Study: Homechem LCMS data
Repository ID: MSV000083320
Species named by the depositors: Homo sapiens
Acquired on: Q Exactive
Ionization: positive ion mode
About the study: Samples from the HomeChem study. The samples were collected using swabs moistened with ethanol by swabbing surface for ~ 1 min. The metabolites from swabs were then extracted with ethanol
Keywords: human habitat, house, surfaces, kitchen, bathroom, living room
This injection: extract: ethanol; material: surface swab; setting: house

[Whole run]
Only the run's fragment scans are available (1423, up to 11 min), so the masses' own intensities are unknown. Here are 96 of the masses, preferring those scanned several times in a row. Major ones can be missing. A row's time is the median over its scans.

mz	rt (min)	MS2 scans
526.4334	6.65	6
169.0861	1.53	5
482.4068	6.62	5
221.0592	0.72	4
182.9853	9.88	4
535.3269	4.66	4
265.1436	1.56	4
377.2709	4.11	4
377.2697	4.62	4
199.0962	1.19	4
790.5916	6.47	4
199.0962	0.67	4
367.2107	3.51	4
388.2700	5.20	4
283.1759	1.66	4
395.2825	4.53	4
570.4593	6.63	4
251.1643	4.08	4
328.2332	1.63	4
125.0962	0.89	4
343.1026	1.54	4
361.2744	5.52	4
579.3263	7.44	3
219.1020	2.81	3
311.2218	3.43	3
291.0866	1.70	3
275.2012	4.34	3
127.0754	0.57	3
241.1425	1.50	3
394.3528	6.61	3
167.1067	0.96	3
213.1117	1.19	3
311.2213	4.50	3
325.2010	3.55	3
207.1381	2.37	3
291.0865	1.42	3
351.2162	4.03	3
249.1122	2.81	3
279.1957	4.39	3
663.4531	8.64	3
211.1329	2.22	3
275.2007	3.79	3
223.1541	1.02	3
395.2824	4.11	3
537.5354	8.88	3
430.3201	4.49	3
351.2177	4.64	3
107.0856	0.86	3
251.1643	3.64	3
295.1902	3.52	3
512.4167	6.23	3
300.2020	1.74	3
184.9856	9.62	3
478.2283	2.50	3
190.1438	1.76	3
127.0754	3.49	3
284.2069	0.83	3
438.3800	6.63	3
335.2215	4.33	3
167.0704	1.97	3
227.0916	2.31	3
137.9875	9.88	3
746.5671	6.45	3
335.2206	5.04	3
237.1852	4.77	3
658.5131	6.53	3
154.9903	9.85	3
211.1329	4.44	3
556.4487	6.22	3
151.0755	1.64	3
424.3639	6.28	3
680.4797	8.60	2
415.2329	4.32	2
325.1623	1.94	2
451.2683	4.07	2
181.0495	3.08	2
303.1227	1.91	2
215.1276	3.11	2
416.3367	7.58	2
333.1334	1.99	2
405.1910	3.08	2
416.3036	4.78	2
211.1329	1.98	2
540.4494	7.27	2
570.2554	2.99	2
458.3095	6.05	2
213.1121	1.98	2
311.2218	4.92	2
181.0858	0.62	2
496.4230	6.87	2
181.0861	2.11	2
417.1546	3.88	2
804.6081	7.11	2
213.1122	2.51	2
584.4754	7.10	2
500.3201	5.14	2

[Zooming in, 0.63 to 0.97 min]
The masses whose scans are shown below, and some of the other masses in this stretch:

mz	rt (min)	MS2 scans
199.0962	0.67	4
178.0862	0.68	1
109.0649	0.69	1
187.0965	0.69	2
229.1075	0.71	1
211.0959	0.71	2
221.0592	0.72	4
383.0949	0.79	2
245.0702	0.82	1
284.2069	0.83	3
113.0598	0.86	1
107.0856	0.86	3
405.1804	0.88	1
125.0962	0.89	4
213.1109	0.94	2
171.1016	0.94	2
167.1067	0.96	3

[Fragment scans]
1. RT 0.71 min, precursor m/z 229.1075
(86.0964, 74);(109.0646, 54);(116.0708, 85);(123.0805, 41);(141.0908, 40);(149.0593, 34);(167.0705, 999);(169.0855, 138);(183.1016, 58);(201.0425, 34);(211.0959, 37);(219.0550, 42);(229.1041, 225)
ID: C11H17O5+; most likely C11H16O5 as [M+H]+. No structure assigned. A better scan would help confirm this. Estimated probability 0.90.
Annotated peaks:
  m/z 183.1016 C10H15O3+ (CH2O2 lost)
  m/z 169.0855 C9H13O3+ (C2H4O2 lost)
  m/z 167.0705 C9H11O3+ (C2H6O2 lost)
  m/z 141.0908 C8H13O2+ (C3H4O3 lost)
  m/z 123.0805 C8H11O+
  m/z 109.0646 C7H9O+
Structure candidates for C11H16O5 [M+H]+, most likely first:
  0.40 3-(4-hydroxy-3,5-dimethoxyphenyl)propane-1,2-diol, COc1cc(CC(O)CO)cc(OC)c1O
  0.03 chlamydospordiol, COc1cc(=O)oc(C(C)C(C)O)c1CO
  0.57 something else

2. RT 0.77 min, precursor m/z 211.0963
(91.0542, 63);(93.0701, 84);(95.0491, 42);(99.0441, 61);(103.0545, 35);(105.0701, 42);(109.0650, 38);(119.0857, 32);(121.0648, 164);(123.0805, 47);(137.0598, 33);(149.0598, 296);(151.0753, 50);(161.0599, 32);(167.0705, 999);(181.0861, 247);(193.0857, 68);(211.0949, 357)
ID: Tentative composition C11H15O4+. A better scan would help confirm this. Estimated probability 0.82.
Annotated peaks:
  m/z 211.0949 precursor
  m/z 193.0857 C11H13O3+ (H2O lost)
  m/z 181.0861 C10H13O3+ (CH2O lost)
  m/z 167.0705 C9H11O3+ (C2H4O lost)
  m/z 151.0753 C9H11O2+ (C2H4O2 lost)
  m/z 149.0598 C9H9O2+ (C2H6O2 lost)
  m/z 123.0805 C8H11O+ (C3H4O3 lost)
  m/z 121.0648 C8H9O+ (C3H6O3 lost)
  m/z 105.0701 C8H9+
  m/z 99.0441 C5H7O2+
  m/z 95.0491 C6H7O+
  m/z 93.0701 C7H9+
  m/z 91.0542 C7H7+

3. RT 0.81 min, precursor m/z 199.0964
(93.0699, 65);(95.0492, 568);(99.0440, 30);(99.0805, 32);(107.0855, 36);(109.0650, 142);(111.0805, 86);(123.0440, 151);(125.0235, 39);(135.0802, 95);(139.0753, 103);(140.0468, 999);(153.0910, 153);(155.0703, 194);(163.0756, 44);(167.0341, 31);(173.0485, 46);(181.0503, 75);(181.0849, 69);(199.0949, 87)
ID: C10H15O4+; most likely C10H14O4 as [M+H]+. No structure assigned. A better scan would help confirm this. Estimated probability 0.80.
Annotated peaks:
  m/z 199.0949 precursor
  m/z 163.0756 C10H11O2+ (2 H2O lost)
  m/z 155.0703 C8H11O3+ (C2H4O lost)
  m/z 153.0910 C9H13O2+ (CH2O2 lost)
  m/z 140.0468 C7H8O3+•
  m/z 139.0753 C8H11O2+ (C2H4O2 lost)
  m/z 123.0440 C7H7O2+ (C3H8O2 lost)
  m/z 111.0805 C7H11O+ (C3H4O3 lost)
  m/z 109.0650 C7H9O+ (C3H6O3 lost)
  m/z 95.0492 C6H7O+
  m/z 93.0699 C7H9+

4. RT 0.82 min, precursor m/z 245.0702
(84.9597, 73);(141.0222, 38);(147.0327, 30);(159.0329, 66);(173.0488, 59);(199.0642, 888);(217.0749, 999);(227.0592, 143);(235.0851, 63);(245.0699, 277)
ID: Reads as metal adduct ion. Estimated probability 0.85.

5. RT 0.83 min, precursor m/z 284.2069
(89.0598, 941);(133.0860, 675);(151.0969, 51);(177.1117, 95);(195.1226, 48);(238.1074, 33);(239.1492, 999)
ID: [M+NH4]+ of C12H26O6; best candidate, uncertain: 3,6,9,12,15-Pentaoxaheptadecan-1-ol, CCOCCOCCOCCOCCOCCO. Estimated probability 0.55. Class: Organooxygen compounds.
Annotated peaks:
  m/z 239.1492 C10H23O6+ (C2H7N lost)
  m/z 195.1226 C8H19O5+ (C4H11NO lost)
  m/z 151.0969 C6H15O4+
  m/z 133.0860 C6H13O3+
  m/z 89.0598 C4H9O2+
Structure candidates for C12H26O6 [M+NH4]+, most likely first:
  0.55 3,6,9,12,15-Pentaoxaheptadecan-1-ol, CCOCCOCCOCCOCCOCCO
  0.45 something else

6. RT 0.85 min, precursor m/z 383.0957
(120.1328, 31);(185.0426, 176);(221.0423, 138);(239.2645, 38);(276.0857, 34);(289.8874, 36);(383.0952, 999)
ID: Tentative composition C15H20NaO10+. Estimated probability 0.79.
Annotated peaks:
  m/z 383.0952 precursor
  m/z 221.0423 C9H10NaO5+
  m/z 185.0426 C6H10NaO5+
Structure candidates for C15H20O10 [M+Na]+, most likely first:
  0.06 COc1cc(C(=O)OC2OC(CO)C(O)C(O)C2O)cc(O)c1OC
  0.06 Benzoic acid + 1O, 2MeO, O-Hex, COc1cc(C(=O)OC2OC(CO)C(O)C(O)C2O)cc(OC)c1O
  0.05 Glucosyringic acid, COc1cc(C(=O)O)cc(OC)c1OC1OC(CO)C(O)C(O)C1O
  0.04 COc1cc(C(=O)O)cc(CO)c1OC1OC(CO)C(O)C(O)C1O
  0.04 COc1cc(C(=O)O)c(OC)cc1OC1OC(CO)C(O)C(O)C1O (in silico)
  0.75 something else

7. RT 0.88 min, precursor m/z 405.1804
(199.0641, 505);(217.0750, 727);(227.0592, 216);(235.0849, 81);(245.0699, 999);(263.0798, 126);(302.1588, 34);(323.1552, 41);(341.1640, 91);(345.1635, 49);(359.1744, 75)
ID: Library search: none. Ranked ion formulas (unconfirmed): C16H29N4O6S+ 0.18.

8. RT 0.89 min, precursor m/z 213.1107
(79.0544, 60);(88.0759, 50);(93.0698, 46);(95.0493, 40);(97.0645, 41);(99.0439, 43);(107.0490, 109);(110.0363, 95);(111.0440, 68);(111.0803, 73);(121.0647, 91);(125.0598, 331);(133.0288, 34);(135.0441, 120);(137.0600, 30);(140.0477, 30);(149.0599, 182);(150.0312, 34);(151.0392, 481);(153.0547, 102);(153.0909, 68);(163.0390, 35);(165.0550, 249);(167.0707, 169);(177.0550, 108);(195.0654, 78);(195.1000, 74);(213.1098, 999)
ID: Tentative composition C9H18NaO4+. This spectrum alone may not be enough to confirm it.

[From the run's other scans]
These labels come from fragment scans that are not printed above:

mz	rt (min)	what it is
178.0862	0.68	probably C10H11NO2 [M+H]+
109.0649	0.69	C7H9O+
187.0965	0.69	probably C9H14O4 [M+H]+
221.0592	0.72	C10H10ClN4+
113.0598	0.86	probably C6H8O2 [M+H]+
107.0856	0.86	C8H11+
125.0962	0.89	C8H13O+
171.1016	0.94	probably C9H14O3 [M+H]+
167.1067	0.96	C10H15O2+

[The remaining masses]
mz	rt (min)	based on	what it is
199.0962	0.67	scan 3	probably C10H14O4 [M+H]+
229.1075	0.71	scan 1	probably C11H16O5 [M+H]+
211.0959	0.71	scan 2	tentatively C11H15O4+
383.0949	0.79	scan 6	tentatively C15H20NaO10+
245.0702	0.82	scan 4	probably a metal adduct ion
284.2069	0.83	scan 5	tentatively 3,6,9,12,15-Pentaoxaheptadecan-1-ol, C12H26O6 [M+NH4]+, usually a lab contaminant
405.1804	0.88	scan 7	no label
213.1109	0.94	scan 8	tentatively C9H18NaO4+